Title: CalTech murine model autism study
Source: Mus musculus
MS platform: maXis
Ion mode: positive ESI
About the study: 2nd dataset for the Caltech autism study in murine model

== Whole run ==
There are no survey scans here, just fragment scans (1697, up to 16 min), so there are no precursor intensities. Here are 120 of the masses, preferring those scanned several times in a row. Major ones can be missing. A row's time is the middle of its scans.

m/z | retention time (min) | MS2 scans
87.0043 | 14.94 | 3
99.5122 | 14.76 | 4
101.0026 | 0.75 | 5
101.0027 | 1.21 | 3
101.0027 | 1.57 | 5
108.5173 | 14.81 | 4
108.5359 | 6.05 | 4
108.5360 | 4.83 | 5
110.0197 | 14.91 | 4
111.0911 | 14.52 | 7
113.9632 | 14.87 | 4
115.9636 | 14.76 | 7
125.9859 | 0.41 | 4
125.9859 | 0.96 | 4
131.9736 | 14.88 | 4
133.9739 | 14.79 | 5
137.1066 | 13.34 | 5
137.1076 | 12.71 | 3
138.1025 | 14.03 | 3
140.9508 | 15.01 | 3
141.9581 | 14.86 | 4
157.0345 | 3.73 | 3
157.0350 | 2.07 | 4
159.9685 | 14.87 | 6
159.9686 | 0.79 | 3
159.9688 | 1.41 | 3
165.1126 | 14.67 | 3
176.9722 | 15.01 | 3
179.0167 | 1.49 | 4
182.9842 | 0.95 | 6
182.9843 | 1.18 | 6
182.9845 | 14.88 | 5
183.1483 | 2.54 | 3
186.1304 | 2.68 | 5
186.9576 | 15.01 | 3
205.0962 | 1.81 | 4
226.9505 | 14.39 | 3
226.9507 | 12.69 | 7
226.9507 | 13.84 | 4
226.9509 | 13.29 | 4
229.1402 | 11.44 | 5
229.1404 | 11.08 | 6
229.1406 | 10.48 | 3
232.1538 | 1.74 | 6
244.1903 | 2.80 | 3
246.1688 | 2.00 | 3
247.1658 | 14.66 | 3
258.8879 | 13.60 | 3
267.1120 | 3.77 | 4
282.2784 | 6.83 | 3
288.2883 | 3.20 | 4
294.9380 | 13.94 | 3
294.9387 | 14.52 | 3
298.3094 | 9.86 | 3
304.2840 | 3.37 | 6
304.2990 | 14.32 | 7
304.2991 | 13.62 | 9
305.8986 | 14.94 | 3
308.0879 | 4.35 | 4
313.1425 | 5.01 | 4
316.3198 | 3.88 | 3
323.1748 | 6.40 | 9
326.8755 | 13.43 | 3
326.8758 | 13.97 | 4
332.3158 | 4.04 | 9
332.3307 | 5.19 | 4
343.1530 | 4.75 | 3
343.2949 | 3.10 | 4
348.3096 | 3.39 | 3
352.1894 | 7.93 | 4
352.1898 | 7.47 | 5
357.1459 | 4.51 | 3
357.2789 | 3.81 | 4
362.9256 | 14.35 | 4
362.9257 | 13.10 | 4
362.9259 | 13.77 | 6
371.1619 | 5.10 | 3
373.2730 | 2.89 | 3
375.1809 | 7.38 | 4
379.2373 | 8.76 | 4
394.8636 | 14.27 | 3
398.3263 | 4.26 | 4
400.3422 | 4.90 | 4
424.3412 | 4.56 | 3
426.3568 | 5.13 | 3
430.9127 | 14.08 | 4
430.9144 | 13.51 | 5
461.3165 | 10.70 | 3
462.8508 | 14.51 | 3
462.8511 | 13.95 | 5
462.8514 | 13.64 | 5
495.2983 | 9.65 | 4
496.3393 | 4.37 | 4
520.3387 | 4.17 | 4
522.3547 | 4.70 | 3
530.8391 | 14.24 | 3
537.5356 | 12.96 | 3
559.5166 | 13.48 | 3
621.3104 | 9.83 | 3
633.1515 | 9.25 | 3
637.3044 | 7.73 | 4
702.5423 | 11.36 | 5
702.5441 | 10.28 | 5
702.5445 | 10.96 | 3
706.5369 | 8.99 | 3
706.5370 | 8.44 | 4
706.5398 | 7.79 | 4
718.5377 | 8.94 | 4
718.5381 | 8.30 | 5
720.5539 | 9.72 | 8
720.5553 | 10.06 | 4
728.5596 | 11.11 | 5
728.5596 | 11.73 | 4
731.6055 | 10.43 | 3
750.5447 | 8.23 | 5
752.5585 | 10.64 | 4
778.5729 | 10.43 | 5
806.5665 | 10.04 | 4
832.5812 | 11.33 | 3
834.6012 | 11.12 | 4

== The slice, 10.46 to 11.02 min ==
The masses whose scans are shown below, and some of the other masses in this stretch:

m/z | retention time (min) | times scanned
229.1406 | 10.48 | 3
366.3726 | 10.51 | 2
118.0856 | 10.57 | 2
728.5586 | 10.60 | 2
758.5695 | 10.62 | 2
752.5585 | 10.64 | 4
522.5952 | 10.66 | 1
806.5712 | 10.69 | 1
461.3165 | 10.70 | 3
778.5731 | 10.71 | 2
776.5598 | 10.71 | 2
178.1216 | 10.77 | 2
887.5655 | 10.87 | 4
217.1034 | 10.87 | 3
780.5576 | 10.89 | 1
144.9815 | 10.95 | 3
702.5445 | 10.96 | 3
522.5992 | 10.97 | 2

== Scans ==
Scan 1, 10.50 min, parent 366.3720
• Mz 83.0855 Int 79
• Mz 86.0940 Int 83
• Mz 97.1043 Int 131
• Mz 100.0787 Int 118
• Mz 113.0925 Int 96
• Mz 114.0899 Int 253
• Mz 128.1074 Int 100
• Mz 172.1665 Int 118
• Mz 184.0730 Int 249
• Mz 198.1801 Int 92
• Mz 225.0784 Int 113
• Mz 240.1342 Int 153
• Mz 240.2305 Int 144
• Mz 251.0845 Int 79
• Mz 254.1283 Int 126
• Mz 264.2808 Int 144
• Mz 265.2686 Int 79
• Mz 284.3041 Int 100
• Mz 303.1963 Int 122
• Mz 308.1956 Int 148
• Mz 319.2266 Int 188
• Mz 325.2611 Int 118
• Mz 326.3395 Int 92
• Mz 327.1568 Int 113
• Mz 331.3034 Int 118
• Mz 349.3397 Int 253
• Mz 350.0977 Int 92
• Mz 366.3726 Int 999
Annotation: Unassigned.

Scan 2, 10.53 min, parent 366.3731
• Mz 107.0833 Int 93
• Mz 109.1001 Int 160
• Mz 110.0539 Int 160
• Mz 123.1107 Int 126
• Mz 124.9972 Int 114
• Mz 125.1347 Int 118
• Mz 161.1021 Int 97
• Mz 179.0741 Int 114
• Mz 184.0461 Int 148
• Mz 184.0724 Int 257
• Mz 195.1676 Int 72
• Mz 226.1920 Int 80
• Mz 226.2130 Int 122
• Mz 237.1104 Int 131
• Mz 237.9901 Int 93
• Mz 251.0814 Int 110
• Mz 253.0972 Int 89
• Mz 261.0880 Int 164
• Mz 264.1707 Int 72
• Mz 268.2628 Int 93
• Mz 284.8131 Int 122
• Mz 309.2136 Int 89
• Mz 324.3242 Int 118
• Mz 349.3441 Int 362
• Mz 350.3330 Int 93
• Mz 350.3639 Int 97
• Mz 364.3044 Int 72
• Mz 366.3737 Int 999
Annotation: Precursor loses NH3 to 349.3441, C3H6 to 324.3242.

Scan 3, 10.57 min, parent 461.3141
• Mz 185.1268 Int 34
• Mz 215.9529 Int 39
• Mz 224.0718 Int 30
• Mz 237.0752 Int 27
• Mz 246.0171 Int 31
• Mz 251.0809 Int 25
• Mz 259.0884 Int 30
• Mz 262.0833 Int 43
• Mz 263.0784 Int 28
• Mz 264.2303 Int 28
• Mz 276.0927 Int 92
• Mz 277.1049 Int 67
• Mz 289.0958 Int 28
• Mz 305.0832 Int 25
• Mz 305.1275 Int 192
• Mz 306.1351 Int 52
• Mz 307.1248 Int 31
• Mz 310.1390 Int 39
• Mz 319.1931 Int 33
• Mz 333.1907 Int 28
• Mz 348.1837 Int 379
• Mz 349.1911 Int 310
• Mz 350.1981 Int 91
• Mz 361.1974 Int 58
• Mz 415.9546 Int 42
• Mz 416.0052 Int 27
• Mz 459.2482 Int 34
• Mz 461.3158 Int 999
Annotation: Tentative formulas, best first: C30H41N2O2+, score 0.10.

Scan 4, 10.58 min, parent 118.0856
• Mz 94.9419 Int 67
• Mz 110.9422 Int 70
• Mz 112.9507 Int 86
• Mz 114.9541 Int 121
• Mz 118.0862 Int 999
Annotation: Tentative composition C5H12NO2+. This scan alone may not settle the call.

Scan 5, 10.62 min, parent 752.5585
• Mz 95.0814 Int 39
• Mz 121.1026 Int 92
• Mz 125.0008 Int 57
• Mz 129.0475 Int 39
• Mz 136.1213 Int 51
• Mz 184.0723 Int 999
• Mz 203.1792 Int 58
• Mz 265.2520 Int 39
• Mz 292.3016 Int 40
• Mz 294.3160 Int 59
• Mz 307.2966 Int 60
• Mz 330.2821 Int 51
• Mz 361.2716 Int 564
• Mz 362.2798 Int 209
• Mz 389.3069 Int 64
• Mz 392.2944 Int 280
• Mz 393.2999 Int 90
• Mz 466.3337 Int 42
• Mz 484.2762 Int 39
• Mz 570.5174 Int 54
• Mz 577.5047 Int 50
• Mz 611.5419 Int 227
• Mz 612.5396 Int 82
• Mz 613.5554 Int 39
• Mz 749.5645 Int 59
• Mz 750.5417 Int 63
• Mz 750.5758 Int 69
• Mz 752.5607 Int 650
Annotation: Composition C43H79NO7P+; not identified further. Likely class: Glycerophospholipids.
Annotated peaks: 125.0008 C2H6O4P+ | 184.0723 C5H15NO4P+ | 203.1792 C15H23+ | 292.3016 C20H38N+ | 294.3160 C20H40N+ | 307.2966 C21H39O+ | 361.2716 C23H37O3+ | 362.2798 C19H41NO3P+ | 611.5419 C41H71O3+ (loss of C2H8NO4P) | 752.5607 precursor

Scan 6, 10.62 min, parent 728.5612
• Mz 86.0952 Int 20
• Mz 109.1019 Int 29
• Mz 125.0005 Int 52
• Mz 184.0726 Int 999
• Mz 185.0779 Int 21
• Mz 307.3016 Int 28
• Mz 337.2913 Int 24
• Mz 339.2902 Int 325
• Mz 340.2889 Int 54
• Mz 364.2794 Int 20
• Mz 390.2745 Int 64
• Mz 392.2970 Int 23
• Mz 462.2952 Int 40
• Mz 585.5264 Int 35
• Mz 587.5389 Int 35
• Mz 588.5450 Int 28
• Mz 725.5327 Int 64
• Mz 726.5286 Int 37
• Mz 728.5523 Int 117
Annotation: Composition C41H79NO7P+; not identified further. Likely class: Glycerophospholipids. This scan alone may not settle the call.
Annotated peaks: 125.0005 C2H6O4P+ | 184.0726 C5H15NO4P+ | 339.2902 C21H39O3+ | 390.2745 C20H41NO4P+ | 728.5523 precursor

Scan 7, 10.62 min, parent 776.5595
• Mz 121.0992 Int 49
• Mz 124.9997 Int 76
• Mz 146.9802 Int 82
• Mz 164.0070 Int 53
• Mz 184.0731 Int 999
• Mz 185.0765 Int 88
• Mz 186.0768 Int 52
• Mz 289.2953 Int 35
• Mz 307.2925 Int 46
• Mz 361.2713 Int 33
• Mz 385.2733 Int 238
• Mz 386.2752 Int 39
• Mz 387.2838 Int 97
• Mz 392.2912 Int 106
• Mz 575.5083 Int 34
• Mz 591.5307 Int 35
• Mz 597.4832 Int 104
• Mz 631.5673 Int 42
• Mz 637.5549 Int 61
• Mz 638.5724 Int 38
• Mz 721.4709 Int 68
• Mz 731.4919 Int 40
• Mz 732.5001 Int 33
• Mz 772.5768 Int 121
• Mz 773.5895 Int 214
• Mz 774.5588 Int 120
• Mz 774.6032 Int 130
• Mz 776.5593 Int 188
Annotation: Likely formula C45H78NO7P ([M+H]+, ion C45H79NO7P+). Likely class: Glycerophospholipids.
Annotated peaks: 124.9997 C2H6O4P+ | 184.0731 C5H15NO4P+ | 631.5673 C41H75O4+ (loss of C4H4NO3P) | 637.5549 C43H73O3+ (loss of C2H6NO4P) | 776.5593 precursor

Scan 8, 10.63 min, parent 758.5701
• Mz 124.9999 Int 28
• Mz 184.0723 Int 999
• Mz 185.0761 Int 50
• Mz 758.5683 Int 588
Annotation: phosphatidylcholine; PC 34:2; C42H80NO8P; [M+H]+. Only the total of carbons and double bonds is known.
Annotated peaks: 184.0723 C5H15NO4P+ | 758.5683 precursor

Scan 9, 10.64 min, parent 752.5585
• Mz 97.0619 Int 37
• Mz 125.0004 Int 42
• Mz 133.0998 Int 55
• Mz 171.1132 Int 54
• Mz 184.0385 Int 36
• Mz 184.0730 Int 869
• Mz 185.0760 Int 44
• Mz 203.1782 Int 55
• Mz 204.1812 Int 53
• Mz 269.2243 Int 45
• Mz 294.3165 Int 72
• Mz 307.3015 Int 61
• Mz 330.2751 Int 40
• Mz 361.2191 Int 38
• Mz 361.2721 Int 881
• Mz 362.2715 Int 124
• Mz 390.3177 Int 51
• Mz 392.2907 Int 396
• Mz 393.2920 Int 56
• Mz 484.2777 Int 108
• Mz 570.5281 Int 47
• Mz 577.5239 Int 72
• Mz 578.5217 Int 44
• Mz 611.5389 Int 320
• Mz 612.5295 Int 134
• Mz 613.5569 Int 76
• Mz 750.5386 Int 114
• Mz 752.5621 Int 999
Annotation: Composition C43H79NO7P+; not identified further. Likely class: Glycerophospholipids.
Annotated peaks: 125.0004 C2H6O4P+ | 133.0998 C10H13+ | 184.0385 C11H6NO2+ | 184.0730 C5H15NO4P+ | 203.1782 C15H23+ | 269.2243 C20H29+ | 294.3165 C20H40N+ | 307.3015 C21H39O+ | 361.2721 C23H37O3+ | 484.2777 C25H43NO6P+ | 578.5217 C33H73NO4P+ (loss of C10H6O3) | 611.5389 C41H71O3+ (loss of C2H8NO4P) | 613.5569 C41H73O3+ (loss of C2H6NO4P) | 752.5621 precursor

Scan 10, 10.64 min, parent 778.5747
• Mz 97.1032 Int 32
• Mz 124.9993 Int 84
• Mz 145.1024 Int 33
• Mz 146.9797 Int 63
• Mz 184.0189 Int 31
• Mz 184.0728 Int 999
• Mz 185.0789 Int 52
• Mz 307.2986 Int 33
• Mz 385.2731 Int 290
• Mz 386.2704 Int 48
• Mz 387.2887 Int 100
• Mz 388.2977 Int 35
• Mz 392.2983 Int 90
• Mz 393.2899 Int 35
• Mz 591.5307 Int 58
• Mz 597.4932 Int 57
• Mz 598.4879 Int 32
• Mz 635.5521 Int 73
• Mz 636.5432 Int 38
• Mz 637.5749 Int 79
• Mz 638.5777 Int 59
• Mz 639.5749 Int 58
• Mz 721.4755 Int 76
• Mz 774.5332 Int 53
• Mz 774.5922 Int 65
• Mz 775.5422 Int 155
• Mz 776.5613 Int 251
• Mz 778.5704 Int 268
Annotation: Tentative composition C45H81NO7P+.
Annotated peaks: 124.9993 C2H6O4P+ | 184.0728 C5H15NO4P+ | 386.2704 C24H36NO3+ | 387.2887 C25H39O3+ | 591.5307 C38H71O4+ (loss of C7H10NO3P) | 635.5521 C40H76O3P+ (loss of C5H5NO4) | 639.5749 C43H75O3+ (loss of C2H6NO4P) | 778.5704 precursor

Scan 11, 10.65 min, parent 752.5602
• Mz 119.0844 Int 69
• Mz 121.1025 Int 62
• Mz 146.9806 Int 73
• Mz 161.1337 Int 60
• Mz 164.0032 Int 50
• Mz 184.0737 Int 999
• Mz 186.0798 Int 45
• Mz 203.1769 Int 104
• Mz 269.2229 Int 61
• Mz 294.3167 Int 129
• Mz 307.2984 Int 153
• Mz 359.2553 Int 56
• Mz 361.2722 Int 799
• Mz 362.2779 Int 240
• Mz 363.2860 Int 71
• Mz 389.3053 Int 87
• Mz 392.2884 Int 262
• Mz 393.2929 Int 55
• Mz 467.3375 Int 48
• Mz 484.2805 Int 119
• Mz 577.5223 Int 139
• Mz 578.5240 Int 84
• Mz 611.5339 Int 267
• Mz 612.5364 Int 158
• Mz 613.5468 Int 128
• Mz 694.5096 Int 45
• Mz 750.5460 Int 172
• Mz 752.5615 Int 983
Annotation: Composition C43H79NO7P+; not identified further. Likely class: Glycerophospholipids.
Annotated peaks: 119.0844 C9H11+ | 184.0737 C5H15NO4P+ | 294.3167 C20H40N+ | 307.2984 C21H39O+ | 359.2553 C23H35O3+ | 361.2722 C23H37O3+ | 363.2860 C23H39O3+ | 389.3053 C25H41O3+ | 392.2884 C20H43NO4P+ | 484.2805 C25H43NO6P+ | 612.5364 C40H70NO3+ (loss of C3H9O4P) | 752.5615 precursor

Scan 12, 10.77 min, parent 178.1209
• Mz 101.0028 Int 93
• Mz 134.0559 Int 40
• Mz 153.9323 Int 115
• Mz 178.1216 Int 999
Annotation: Composition C11H16NO+; not identified further. This scan alone may not settle the call.

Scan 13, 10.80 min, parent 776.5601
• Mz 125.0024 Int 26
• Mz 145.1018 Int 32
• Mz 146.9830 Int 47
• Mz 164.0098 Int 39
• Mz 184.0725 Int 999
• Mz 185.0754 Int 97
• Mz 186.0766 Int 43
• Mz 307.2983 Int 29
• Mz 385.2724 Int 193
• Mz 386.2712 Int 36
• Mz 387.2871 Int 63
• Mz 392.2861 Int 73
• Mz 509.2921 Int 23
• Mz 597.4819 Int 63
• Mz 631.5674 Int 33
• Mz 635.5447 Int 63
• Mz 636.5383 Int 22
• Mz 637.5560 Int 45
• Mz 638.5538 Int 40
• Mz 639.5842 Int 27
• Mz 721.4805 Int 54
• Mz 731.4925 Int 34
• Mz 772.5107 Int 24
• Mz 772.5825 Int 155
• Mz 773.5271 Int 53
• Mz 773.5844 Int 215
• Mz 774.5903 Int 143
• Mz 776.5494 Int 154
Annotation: Composition C45H79NO7P+; not identified further. Likely class: Glycerophospholipids.
Annotated peaks: 146.9830 C4H4O4P+ | 184.0725 C5H15NO4P+ | 387.2871 C25H39O3+ | 637.5560 C43H73O3+ (loss of C2H6NO4P) | 776.5494 precursor

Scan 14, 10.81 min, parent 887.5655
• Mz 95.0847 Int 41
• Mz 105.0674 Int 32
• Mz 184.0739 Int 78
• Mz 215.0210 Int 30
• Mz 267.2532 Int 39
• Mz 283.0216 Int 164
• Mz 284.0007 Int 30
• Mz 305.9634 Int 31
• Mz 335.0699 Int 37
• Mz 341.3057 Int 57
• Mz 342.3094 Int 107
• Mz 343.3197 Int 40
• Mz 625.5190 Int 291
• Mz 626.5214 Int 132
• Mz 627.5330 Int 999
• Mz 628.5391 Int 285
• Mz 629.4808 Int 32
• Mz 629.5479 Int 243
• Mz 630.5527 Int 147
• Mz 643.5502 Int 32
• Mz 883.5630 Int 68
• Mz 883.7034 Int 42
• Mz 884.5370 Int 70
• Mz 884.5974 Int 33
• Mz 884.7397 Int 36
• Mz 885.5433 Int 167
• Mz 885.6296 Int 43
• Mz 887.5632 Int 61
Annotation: Probably PI 38:4, C47H83O13P, as [M+H]+.
Annotated peaks: 95.0847 C7H11+ | 341.3057 C21H41O3+ | 343.3197 C21H43O3+ | 627.5330 C41H71O4+ | 629.5479 C41H73O4+ | 887.5632 precursor

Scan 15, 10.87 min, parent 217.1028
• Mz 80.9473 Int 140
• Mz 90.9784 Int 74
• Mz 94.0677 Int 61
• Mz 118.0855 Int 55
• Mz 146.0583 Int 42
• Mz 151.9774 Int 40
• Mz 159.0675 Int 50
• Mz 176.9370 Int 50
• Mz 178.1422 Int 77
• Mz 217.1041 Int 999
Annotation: Reads as inorganic or metal-containing ion. This scan alone may not settle the call.

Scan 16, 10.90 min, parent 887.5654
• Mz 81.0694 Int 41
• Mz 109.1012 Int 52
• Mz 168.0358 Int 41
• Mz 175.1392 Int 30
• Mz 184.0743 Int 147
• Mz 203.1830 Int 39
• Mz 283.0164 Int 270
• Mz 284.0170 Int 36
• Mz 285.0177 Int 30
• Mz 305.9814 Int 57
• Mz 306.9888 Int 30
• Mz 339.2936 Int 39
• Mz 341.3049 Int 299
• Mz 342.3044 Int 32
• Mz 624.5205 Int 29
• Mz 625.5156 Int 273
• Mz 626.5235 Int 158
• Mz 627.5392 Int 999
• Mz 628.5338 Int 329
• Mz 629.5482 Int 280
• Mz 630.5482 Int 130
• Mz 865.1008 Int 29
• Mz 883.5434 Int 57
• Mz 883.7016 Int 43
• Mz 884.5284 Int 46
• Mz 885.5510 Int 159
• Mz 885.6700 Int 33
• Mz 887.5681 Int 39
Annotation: Tentative composition C47H84O13P+.
Annotated peaks: 81.0694 C6H9+ | 109.1012 C8H13+ | 283.0164 C15H8O4P+ | 341.3049 C21H41O3+ | 629.5482 C41H73O4+ | 887.5681 precursor

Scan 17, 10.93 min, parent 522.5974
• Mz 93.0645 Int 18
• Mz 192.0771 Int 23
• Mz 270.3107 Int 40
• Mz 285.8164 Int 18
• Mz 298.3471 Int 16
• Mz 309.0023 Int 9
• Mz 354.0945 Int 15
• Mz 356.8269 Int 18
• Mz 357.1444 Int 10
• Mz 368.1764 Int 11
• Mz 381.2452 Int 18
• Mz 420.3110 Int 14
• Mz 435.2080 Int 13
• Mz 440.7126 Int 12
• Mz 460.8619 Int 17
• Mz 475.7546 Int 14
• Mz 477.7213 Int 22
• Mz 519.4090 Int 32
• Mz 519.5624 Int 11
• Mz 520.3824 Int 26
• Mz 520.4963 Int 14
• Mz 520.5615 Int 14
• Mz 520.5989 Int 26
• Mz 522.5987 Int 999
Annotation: Tentative composition C36H76N+. This scan alone may not settle the call.

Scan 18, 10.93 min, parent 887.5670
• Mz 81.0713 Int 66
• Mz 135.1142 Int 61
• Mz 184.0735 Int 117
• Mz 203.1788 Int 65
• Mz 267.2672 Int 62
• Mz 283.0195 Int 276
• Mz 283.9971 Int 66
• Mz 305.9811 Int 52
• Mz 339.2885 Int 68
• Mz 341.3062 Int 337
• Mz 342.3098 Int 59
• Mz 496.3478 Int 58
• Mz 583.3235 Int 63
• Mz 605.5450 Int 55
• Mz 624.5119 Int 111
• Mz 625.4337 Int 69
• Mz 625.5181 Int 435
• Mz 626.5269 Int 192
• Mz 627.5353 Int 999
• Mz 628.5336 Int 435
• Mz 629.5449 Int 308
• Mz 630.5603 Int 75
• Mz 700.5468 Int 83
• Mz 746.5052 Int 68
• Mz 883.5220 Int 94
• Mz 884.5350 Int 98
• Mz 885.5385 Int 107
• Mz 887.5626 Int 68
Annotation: Likely formula C47H83O13P ([M+H]+, ion C47H84O13P+). Likely class: Glycerophospholipids.
Annotated peaks: 203.1788 C15H23+ | 267.2672 C18H35O+ | 283.0195 C8H12O9P+ | 339.2885 C21H39O3+ | 341.3062 C21H41O3+ | 583.3235 C27H52O11P+ | 625.4337 C35H61O9+ | 627.5353 C41H71O4+ | 887.5626 precursor

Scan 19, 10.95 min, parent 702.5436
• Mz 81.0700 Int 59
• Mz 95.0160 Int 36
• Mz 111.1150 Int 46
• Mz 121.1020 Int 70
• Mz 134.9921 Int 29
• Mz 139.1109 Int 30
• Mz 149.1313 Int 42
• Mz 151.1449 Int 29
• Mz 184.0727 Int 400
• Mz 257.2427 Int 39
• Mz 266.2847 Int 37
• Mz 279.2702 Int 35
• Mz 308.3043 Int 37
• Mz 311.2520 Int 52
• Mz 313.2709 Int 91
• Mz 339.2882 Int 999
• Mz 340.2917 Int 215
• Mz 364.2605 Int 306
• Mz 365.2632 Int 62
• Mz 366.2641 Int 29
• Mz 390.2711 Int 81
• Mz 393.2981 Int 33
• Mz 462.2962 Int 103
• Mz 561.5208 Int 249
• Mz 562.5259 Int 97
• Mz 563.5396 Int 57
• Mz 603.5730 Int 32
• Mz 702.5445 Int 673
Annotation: Composition C39H77NO7P+; not identified further. Likely class: Glycerophospholipids.
Annotated peaks: 81.0700 C6H9+ | 121.1020 C9H13+ | 149.1313 C11H17+ | 184.0727 C5H15NO4P+ | 313.2709 C19H37O3+ | 339.2882 C21H39O3+ | 462.2962 C23H45NO6P+ | 561.5208 C37H69O3+ (loss of C2H8NO4P) | 563.5396 C37H71O3+ (loss of C2H6NO4P) | 702.5445 precursor

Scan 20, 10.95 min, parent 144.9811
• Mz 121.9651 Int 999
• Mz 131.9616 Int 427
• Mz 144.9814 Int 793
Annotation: Tentative composition C2H7ClO3P+. This scan alone may not settle the call. Much of the strong signal is not assigned to this ion.

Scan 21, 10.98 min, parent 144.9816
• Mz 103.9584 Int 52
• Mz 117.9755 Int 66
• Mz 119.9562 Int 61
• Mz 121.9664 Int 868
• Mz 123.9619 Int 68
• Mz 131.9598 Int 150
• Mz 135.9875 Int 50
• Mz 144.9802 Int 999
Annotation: Reads as inorganic or metal-containing ion.

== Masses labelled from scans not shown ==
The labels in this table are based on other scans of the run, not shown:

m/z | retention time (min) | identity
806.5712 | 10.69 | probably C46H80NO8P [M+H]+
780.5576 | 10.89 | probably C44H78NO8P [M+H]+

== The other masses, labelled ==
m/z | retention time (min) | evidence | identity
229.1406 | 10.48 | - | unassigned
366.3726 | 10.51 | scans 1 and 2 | unassigned
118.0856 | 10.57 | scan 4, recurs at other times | tentatively C5H12NO2+ (perhaps background, or a peak's tail)
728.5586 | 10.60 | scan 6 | probably C41H79NO7P+
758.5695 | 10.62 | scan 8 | PC 34:2, C42H80NO8P [M+H]+
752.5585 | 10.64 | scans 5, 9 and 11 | C43H79NO7P+
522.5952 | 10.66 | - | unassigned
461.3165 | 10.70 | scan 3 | unassigned
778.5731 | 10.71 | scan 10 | tentatively C45H81NO7P+
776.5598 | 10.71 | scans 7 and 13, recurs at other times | probably C45H78NO7P [M+H]+ (perhaps background, or a peak's tail)
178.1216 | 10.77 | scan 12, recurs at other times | probably C11H16NO+ (perhaps background, or a peak's tail)
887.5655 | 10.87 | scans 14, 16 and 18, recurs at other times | likely PI 38:4, C47H83O13P [M+H]+ (perhaps background, or a peak's tail)
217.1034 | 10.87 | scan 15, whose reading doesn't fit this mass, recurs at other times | unassigned (perhaps background, or a peak's tail)
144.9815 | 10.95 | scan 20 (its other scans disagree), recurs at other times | tentatively C2H7ClO3P+ (the spectrum may be mixed) (perhaps background, or a peak's tail)
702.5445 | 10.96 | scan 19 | C39H77NO7P+
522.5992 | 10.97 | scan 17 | tentatively C36H76N+